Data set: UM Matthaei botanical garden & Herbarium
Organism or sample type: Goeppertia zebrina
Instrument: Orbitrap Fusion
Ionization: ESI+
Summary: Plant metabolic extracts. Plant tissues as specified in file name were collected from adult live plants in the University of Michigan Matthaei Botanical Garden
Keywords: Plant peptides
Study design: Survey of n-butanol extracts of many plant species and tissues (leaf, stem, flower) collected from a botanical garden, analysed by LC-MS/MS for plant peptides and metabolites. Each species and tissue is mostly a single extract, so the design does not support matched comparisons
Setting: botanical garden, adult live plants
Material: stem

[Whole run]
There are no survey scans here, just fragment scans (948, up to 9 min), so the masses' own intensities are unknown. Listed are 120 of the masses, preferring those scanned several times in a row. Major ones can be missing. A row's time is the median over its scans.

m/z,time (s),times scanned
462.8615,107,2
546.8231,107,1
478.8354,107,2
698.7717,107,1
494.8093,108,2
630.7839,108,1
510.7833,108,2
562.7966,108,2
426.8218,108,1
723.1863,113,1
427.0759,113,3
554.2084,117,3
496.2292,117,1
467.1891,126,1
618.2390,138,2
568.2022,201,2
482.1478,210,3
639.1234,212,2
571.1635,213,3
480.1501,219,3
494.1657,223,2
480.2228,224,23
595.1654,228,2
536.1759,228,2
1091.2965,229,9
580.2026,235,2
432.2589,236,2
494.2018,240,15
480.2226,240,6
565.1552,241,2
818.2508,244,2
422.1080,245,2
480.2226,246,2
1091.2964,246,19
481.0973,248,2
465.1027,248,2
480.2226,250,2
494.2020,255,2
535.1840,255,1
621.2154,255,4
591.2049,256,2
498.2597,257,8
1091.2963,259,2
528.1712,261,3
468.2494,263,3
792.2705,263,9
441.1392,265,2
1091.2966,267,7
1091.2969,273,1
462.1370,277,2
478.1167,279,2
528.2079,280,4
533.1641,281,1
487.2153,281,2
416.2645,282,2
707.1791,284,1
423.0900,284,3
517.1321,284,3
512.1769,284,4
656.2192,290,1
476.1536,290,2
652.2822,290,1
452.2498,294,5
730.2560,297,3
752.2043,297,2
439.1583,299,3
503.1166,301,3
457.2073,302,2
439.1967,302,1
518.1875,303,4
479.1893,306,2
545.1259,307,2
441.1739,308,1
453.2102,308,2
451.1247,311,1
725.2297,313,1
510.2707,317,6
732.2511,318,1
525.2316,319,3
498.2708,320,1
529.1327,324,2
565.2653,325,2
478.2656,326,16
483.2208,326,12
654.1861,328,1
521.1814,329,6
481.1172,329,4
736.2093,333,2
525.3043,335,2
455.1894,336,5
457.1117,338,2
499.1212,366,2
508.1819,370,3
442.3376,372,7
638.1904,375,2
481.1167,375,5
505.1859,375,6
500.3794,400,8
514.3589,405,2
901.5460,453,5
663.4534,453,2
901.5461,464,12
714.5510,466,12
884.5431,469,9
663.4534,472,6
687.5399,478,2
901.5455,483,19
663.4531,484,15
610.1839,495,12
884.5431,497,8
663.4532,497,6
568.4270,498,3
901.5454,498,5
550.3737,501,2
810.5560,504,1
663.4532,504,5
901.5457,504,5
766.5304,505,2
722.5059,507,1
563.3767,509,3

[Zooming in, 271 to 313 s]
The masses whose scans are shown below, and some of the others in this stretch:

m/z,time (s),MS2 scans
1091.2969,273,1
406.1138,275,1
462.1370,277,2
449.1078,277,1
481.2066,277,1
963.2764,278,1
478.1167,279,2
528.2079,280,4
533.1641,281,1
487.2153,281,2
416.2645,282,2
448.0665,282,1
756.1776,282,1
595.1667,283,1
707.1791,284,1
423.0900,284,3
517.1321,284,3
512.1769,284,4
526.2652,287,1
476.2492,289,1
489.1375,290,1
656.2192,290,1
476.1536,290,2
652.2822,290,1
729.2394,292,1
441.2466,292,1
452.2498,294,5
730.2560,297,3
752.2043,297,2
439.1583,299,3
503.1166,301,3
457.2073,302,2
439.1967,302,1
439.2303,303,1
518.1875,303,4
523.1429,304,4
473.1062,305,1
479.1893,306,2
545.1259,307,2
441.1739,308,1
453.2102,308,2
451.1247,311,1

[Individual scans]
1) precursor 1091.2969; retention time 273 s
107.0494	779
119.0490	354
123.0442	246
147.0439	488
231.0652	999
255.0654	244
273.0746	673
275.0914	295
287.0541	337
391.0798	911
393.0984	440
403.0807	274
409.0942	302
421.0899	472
By mass alone: 123.0442 C7H7O2+, 107.0494 C7H7O+.

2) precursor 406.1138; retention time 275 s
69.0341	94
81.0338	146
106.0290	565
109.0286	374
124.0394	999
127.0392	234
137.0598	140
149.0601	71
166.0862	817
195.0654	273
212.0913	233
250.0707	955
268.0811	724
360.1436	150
Ion C19H20NO9+, likely [M+H]+ of C19H19NO9; structure open.
Assigned peaks: 69.0341 C4H5O+; 81.0338 C5H5O+; 106.0290 C6H4NO+; 109.0286 C6H5O2+; 124.0394 C6H6NO2+; 127.0392 C6H7O3+; 137.0598 C8H9O2+; 149.0601 C9H9O2+; 166.0862 C9H12NO2+; 195.0654 C10H11O4+; 212.0913 C10H14NO4+; 250.0707 C12H12NO5+; 268.0811 C12H14NO6+
Structure candidates for C19H19NO9 [M+H]+, most likely first: O=C(OCC1OC(Oc2ccccc2C(=O)O)C(O)C(O)C1O)c1cccnc1 (in silico), p=12%; O=C(OCC1OC(OC(=O)c2ccc(O)cc2)C(O)C(O)C1O)c1cccnc1 (in silico), p=3%; other, p=85%

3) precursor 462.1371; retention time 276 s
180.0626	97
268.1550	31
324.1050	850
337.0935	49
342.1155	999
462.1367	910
Ion C20H25NNaO10+, likely [M+Na]+ of C20H25NO10; structure open. Likely class: Carboxylic acids and derivatives.
Assigned peaks: 180.0626 C7H11NNaO3+; 324.1050 C13H19NNaO7+; 337.0935 C16H17O8+; 342.1155 C13H21NNaO8+; 462.1367 C20H25NNaO10+ precursor

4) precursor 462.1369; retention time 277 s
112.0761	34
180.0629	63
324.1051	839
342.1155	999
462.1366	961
Ion C20H25NNaO10+, likely [M+Na]+ of C20H25NO10; structure open. Likely class: Carboxylic acids and derivatives.
Assigned peaks: 180.0629 C7H11NNaO3+; 324.1051 C13H19NNaO7+; 342.1155 C13H21NNaO8+; 462.1366 C20H25NNaO10+ precursor

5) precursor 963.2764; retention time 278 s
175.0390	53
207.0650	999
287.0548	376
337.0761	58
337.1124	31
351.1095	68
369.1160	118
Composition C44H51O24+; not identified further. Likely class: Flavonoids.
Assigned peaks: 175.0390 C10H7O3+; 207.0650 C11H11O4+; 287.0548 C15H11O6+; 337.0761 C12H17O11+; 351.1095 C17H19O8+

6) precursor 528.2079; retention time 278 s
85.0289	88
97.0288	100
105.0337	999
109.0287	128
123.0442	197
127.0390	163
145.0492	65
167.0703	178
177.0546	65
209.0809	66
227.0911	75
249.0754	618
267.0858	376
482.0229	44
Ion C24H34NO12+, likely [M+NH4]+ of C24H30O12; structure open.
Assigned peaks: 85.0289 C4H5O2+; 97.0288 C5H5O2+; 105.0337 C7H5O+; 109.0287 C6H5O2+; 123.0442 C7H7O2+; 127.0390 C6H7O3+; 145.0492 C6H9O4+; 167.0703 C9H11O3+; 177.0546 C10H9O3+; 209.0809 C11H13O4+; 227.0911 C11H15O5+; 249.0754 C13H13O5+; 267.0858 C13H15O6+

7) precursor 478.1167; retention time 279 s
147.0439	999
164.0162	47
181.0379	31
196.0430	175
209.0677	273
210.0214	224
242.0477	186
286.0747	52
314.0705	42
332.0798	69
Candidate ion formulas, none certain: C22H24NO9S+ 0.76. Assuming C22H24NO9S+: fragments: 332.0798 C13H18NO7S+, 314.0705 C13H16NO6S+, 286.0747 C12H16NO5S+, 242.0477 C10H12NO4S+, 210.0214 C9H8NO3S+, 196.0430 C9H10NO2S+, 164.0162 C8H6NOS+, 147.0439 C9H7O2+.

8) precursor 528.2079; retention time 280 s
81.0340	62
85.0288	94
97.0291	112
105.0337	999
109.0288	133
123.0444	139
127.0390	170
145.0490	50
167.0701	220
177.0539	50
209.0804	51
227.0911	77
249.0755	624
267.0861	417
Ion C24H34NO12+, likely [M+NH4]+ of C24H30O12; structure open.
Assigned peaks: 81.0340 C5H5O+; 85.0288 C4H5O2+; 97.0291 C5H5O2+; 105.0337 C7H5O+; 109.0288 C6H5O2+; 123.0444 C7H7O2+; 127.0390 C6H7O3+; 145.0490 C6H9O4+; 167.0701 C9H11O3+; 177.0539 C10H9O3+; 209.0804 C11H13O4+; 227.0911 C11H15O5+; 249.0755 C13H13O5+; 267.0861 C13H15O6+

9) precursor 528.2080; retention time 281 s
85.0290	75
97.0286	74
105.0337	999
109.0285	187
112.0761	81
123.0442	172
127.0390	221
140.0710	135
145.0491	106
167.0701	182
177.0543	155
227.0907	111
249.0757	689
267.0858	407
Ion C24H34NO12+, likely [M+NH4]+ of C24H30O12; structure open.
Assigned peaks: 85.0290 C4H5O2+; 97.0286 C5H5O2+; 105.0337 C7H5O+; 109.0285 C6H5O2+; 123.0442 C7H7O2+; 127.0390 C6H7O3+; 145.0491 C6H9O4+; 167.0701 C9H11O3+; 177.0543 C10H9O3+; 227.0907 C11H15O5+; 249.0757 C13H13O5+; 267.0858 C13H15O6+

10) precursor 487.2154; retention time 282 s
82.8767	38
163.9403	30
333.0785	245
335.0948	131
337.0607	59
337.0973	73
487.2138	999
Composition C21H36NaO11+; not identified further. Likely class: Fatty Acyls.
Assigned peaks: 333.0785 C11H18NaO10+; 335.0948 C11H20NaO10+; 487.2138 C21H36NaO11+ precursor
Structure candidates for C21H36O11 [M+Na]+, most likely first: C=CC(C)(CCC=C(C)CO)OC1OC(COC2OCC(O)C(O)C2O)C(O)C(O)C1O, p=17%; C=CC(C)(CCC=C(C)CO)OC1OC(COC2OCC(O)(CO)C2O)C(O)C(O)C1O, p=6%; other, p=77%

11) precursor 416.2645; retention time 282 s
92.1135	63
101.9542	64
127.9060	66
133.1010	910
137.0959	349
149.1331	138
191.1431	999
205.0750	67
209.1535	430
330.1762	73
Ion C21H38NO7+, likely [M+NH4]+ of C21H34O7; structure open.
Assigned peaks: 133.1010 C10H13+; 137.0959 C9H13O+; 149.1331 C11H17+; 191.1431 C13H19O+; 209.1535 C13H21O2+

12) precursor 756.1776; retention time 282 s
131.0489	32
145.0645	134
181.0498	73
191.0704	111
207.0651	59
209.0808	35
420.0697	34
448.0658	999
Candidate ion formulas, none certain: C35H34NO18+ 0.84. The first would be C35H30O18 as [M+NH4]+. Assuming C35H34NO18+: peaks explained: 448.0658 C23H14NO9+, 207.0651 C11H11O4+, 191.0704 C11H11O3+, 181.0498 C9H9O4+, 145.0645 C10H9O+.

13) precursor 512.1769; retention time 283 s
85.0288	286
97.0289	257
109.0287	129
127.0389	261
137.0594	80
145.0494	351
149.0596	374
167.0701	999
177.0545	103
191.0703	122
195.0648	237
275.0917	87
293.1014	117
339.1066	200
Ion C23H30NO12+, likely [M+NH4]+ of C23H26O12; structure open.
Assigned peaks: 85.0288 C4H5O2+; 97.0289 C5H5O2+; 109.0287 C6H5O2+; 127.0389 C6H7O3+; 137.0594 C8H9O2+; 145.0494 C6H9O4+; 149.0596 C9H9O2+; 167.0701 C9H11O3+; 177.0545 C10H9O3+; 191.0703 C11H11O3+; 195.0648 C10H11O4+; 275.0917 C15H15O5+; 293.1014 C15H17O6+; 339.1066 C16H19O8+

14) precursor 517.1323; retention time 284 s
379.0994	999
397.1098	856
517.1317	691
Appears at about the same time as scan 13, and the two masses fit one molecule, C23H26O12, as [M+NH4]+ there and [M+Na]+ here. The ion is then C23H26NaO12+.
Assigned peaks: 379.0994 C16H20NaO9+; 397.1098 C16H22NaO10+; 517.1317 C23H26NaO12+ precursor

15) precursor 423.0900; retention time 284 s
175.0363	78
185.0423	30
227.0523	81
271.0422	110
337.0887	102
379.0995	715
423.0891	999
Ion C17H20NaO11+, likely [M+Na]+ of C17H20O11; structure open.
Assigned peaks: 175.0363 C8H8NaO3+; 185.0423 C6H10NaO5+; 227.0523 C8H12NaO6+; 271.0422 C9H12NaO8+; 337.0887 C14H18NaO8+ loss of C3H2O3; 379.0995 C16H20NaO9+ loss of CO2; 423.0891 C17H20NaO11+ precursor
Structure candidates for C17H20O11 [M+Na]+, most likely first: COC(=O)c1ccccc1OC1OC(COC(=O)CC(=O)O)C(O)C(O)C1O (in silico), p=21%; other, p=79%

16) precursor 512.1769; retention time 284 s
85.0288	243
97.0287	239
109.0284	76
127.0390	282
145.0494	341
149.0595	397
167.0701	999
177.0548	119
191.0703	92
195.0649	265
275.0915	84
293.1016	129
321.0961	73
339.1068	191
Ion C23H30NO12+, likely [M+NH4]+ of C23H26O12; structure open.
Assigned peaks: 85.0288 C4H5O2+; 97.0287 C5H5O2+; 109.0284 C6H5O2+; 127.0390 C6H7O3+; 145.0494 C6H9O4+; 149.0595 C9H9O2+; 167.0701 C9H11O3+; 177.0548 C10H9O3+; 191.0703 C11H11O3+; 195.0649 C10H11O4+; 275.0915 C15H15O5+; 293.1016 C15H17O6+; 321.0961 C16H17O7+; 339.1068 C16H19O8+

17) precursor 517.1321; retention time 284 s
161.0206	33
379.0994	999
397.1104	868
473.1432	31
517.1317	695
Comes out with scan 13, and together they fit one molecule, C23H26O12, as [M+NH4]+ there and [M+Na]+ here. That would make the ion C23H26NaO12+.
Assigned peaks: 379.0994 C16H20NaO9+; 397.1104 C16H22NaO10+; 517.1317 C23H26NaO12+ precursor

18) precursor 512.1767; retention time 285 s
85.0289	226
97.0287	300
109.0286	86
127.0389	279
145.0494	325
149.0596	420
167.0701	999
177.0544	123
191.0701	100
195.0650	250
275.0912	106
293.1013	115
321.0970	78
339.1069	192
Ion C23H30NO12+, likely [M+NH4]+ of C23H26O12; structure open.
Assigned peaks: 85.0289 C4H5O2+; 97.0287 C5H5O2+; 109.0286 C6H5O2+; 127.0389 C6H7O3+; 145.0494 C6H9O4+; 149.0596 C9H9O2+; 167.0701 C9H11O3+; 177.0544 C10H9O3+; 191.0701 C11H11O3+; 195.0650 C10H11O4+; 275.0912 C15H15O5+; 293.1013 C15H17O6+; 321.0970 C16H17O7+; 339.1069 C16H19O8+

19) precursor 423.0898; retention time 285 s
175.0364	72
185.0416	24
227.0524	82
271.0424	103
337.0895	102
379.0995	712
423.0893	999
Ion C17H20NaO11+, likely [M+Na]+ of C17H20O11; structure open. Likely class: Organooxygen compounds.
Assigned peaks: 175.0364 C8H8NaO3+; 227.0524 C8H12NaO6+; 271.0424 C9H12NaO8+; 337.0895 C14H18NaO8+ loss of C3H2O3; 379.0995 C16H20NaO9+ loss of CO2; 423.0893 C17H20NaO11+ precursor
Structure candidates for C17H20O11 [M+Na]+, most likely first: COC(=O)c1ccccc1OC1OC(COC(=O)CC(=O)O)C(O)C(O)C1O (in silico), p=21%; other, p=79%

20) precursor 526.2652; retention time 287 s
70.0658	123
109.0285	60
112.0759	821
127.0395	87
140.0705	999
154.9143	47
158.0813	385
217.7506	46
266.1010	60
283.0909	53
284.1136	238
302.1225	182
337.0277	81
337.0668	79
Composition C26H40NO10+; not identified further.
Assigned peaks: 70.0658 C4H8N+; 109.0285 C6H5O2+; 112.0759 C6H10NO+; 127.0395 C6H7O3+; 140.0705 C7H10NO2+; 158.0813 C7H12NO3+; 284.1136 C13H18NO6+; 302.1225 C13H20NO7+

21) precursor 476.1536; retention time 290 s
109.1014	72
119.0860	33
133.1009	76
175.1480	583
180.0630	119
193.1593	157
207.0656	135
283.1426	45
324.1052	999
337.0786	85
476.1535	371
Candidate ion formulas, none certain: C21H27NNaO10+ 0.32. By mass alone: 133.1009 C10H13+, 109.1014 C8H13+.

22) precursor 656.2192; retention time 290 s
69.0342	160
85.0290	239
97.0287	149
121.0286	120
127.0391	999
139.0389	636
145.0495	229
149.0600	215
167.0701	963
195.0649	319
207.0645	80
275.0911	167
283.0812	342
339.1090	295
Ion formula probably C29H38NO16+.
Assigned peaks: 69.0342 C4H5O+; 85.0290 C4H5O2+; 97.0287 C5H5O2+; 121.0286 C7H5O2+; 127.0391 C6H7O3+; 139.0389 C7H7O3+; 145.0495 C6H9O4+; 149.0600 C9H9O2+; 167.0701 C9H11O3+; 195.0649 C10H11O4+; 207.0645 C11H11O4+; 275.0911 C15H15O5+; 283.0812 C13H15O7+; 339.1090 C16H19O8+

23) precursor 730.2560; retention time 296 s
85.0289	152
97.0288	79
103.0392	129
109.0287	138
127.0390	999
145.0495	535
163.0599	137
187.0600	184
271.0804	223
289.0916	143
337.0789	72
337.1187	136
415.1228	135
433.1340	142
Ion C32H44NO18+, likely [M+NH4]+ of C32H40O18; structure open.
Assigned peaks: 85.0289 C4H5O2+; 97.0288 C5H5O2+; 103.0392 C4H7O3+; 109.0287 C6H5O2+; 127.0390 C6H7O3+; 145.0495 C6H9O4+; 163.0599 C6H11O5+; 187.0600 C8H11O5+; 271.0804 C12H15O7+; 289.0916 C12H17O8+; 415.1228 C18H23O11+; 433.1340 C18H25O12+

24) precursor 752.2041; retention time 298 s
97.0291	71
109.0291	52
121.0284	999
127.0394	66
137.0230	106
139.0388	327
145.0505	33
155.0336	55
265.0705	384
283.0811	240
Candidate ion formulas, none certain: C33H38NO19+ 0.63. Assuming C33H38NO19+: peaks explained: 283.0811 C13H15O7+, 265.0705 C13H13O6+, 155.0336 C7H7O4+, 139.0388 C7H7O3+, 137.0230 C7H5O3+, 127.0394 C6H7O3+, 121.0284 C7H5O2+, 109.0291 C6H5O2+, 97.0291 C5H5O2+.

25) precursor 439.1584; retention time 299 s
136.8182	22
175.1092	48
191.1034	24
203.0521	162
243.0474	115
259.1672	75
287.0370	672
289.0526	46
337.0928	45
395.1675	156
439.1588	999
Ion C19H28NaO10+, likely [M+Na]+ of C19H28O10; structure open. This scan alone may not settle the call.
Assigned peaks: 175.1092 C10H16NaO+; 203.0521 C6H12NaO6+; 243.0474 C8H12NaO7+; 259.1672 C15H24NaO2+; 287.0370 C9H12NaO9+; 289.0526 C9H14NaO9+; 337.0928 C16H17O8+; 395.1675 C18H28NaO8+ loss of CO2; 439.1588 C19H28NaO10+ precursor

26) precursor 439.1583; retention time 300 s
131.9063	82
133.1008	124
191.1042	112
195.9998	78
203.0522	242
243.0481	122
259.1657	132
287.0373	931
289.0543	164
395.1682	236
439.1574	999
Ion C19H28NaO10+, likely [M+Na]+ of C19H28O10; structure open. This scan alone may not settle the call.
Assigned peaks: 133.1008 C10H13+; 191.1042 C10H16NaO2+; 203.0522 C6H12NaO6+; 243.0481 C8H12NaO7+; 287.0373 C9H12NaO9+; 395.1682 C18H28NaO8+ loss of CO2; 439.1574 C19H28NaO10+ precursor

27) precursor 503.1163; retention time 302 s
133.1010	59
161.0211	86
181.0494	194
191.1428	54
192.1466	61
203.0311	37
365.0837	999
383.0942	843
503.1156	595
Ion C22H24NaO12+, likely [M+Na]+ of C22H24O12; structure open. Likely class: Tannins.
Assigned peaks: 133.1010 C10H13+; 161.0211 C7H6NaO3+; 181.0494 C9H9O4+; 191.1428 C13H19O+; 365.0837 C15H18NaO9+; 383.0942 C15H20NaO10+; 503.1156 C22H24NaO12+ precursor
Structure candidates for C22H24O12 [M+Na]+, most likely first: COc1cc(C(=O)OCC2OC(Oc3ccccc3C(=O)O)C(O)C(O)C2O)cc(OC)c1O (in silico), p=15%; other, p=85%

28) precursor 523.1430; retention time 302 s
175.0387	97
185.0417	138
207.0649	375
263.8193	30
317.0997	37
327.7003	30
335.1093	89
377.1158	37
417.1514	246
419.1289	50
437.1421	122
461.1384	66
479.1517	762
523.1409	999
Ion C22H28NaO13+, likely [M+Na]+ of C22H28O13; structure open.
Assigned peaks: 175.0387 C10H7O3+; 185.0417 C6H10NaO5+; 207.0649 C11H11O4+; 317.0997 C15H18NaO6+; 335.1093 C15H20NaO7+; 417.1514 C20H26NaO8+; 437.1421 C19H26NaO10+ loss of C3H2O3; 479.1517 C21H28NaO11+ loss of CO2; 523.1409 C22H28NaO13+ precursor

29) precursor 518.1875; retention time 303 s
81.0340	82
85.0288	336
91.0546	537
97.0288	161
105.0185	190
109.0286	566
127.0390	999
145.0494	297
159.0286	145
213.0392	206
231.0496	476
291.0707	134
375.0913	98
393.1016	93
Comes out with scan 28, and the two masses fit one molecule, C22H28O13, as [M+Na]+ there and [M+NH4]+ here. So this ion is probably C22H32NO13+.
Assigned peaks: 81.0340 C5H5O+; 85.0288 C4H5O2+; 91.0546 C7H7+; 97.0288 C5H5O2+; 105.0185 C3H5O4+; 109.0286 C6H5O2+; 127.0390 C6H7O3+; 145.0494 C6H9O4+; 159.0286 C6H7O5+; 213.0392 C9H9O6+; 231.0496 C9H11O7+; 291.0707 C11H15O9+; 375.0913 C15H19O11+; 393.1016 C15H21O12+

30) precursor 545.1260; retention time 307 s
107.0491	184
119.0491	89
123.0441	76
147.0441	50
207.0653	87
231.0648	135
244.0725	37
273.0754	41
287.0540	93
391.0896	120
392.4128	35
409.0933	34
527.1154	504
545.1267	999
Elutes with scan 28, and the two masses fit one molecule, C22H28O13, as [M+Na]+ there and [M+2Na-H]+ here. Going by this scan only: Candidate ion formulas, none certain: C21H25N2O15+ 0.51. Assuming C21H25N2O15+: fragments: 527.1154 C21H23N2O14+, 287.0540 C15H11O6+, 273.0754 C15H13O5+, 231.0648 C13H11O4+, 207.0653 C11H11O4+, 147.0441 C9H7O2+, 123.0441 C7H7O2+, 119.0491 C8H7O+, 107.0491 C7H7O+. Precursor loses H2O to 527.1154.

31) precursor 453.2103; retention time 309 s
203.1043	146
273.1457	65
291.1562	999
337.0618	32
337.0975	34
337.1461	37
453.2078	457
Ion formula probably C21H34NaO9+.
Assigned peaks: 203.1043 C11H16NaO2+; 273.1457 C15H22NaO3+; 291.1562 C15H24NaO4+; 453.2078 C21H34NaO9+ precursor

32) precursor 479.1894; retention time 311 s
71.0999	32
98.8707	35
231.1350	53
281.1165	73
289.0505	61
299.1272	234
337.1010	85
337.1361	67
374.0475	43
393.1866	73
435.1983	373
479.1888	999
Ion formula probably C22H32NaO10+.
Assigned peaks: 231.1350 C13H20NaO2+; 281.1165 C16H18NaO3+; 299.1272 C16H20NaO4+; 435.1983 C21H32NaO8+ loss of CO2; 479.1888 C22H32NaO10+ precursor

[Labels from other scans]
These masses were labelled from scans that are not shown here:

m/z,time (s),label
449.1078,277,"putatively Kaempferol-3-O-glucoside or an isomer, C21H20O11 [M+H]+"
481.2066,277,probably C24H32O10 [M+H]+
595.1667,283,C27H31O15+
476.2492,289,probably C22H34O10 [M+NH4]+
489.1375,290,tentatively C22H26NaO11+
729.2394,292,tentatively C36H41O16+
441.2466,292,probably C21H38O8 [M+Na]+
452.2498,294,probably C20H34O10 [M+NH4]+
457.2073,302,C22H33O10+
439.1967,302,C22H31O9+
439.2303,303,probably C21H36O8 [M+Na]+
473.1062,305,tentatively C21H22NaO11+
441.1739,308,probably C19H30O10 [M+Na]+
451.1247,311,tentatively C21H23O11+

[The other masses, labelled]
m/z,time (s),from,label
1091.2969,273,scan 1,unassigned
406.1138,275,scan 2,probably C19H19NO9 [M+H]+
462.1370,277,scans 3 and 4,probably C20H25NO10 [M+Na]+
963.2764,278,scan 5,C44H51O24+
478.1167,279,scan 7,unassigned
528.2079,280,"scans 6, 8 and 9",probably C24H30O12 [M+NH4]+
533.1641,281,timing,probably [M+Na]+ of the molecule that gives 528.2079 (C24H30O12)
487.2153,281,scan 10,C21H36NaO11+
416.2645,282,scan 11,probably C21H34O7 [M+NH4]+
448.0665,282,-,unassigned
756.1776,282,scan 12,unassigned
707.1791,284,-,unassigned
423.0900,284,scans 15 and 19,probably C17H20O11 [M+Na]+
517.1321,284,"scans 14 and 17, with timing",probably [M+Na]+ of the molecule that gives 512.1769 (C23H26O12)
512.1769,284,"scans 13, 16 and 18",probably C23H26O12 [M+NH4]+
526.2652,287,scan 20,C26H40NO10+
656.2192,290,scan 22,tentatively C29H38NO16+
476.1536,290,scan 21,unassigned
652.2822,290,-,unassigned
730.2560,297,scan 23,probably C32H40O18 [M+NH4]+
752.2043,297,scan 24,unassigned
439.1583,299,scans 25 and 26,probably C19H28O10 [M+Na]+
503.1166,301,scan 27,probably C22H24O12 [M+Na]+
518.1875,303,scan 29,probably C22H28O13 [M+NH4]+
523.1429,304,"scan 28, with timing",probably [M+Na]+ of the molecule that gives 518.1875 (C22H28O13)
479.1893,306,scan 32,tentatively C22H32NaO10+
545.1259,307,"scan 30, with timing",probably [M+2Na-H]+ of the molecule that gives 518.1875 (C22H28O13)
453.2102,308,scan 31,tentatively C21H34NaO9+

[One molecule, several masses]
- At 280 s, 2 masses probably come from one molecule, C24H30O12: 528.2079 [M+NH4]+ and 533.1641 [M+Na]+.
- At 284 s, 2 masses probably come from one molecule, C23H26O12: 512.1769 [M+NH4]+ and 517.1321 [M+Na]+.
- At 303 s, 3 masses probably come from one molecule, C22H28O13: 518.1875 [M+NH4]+, 523.1429 [M+Na]+ and 545.1259 [M+2Na-H]+.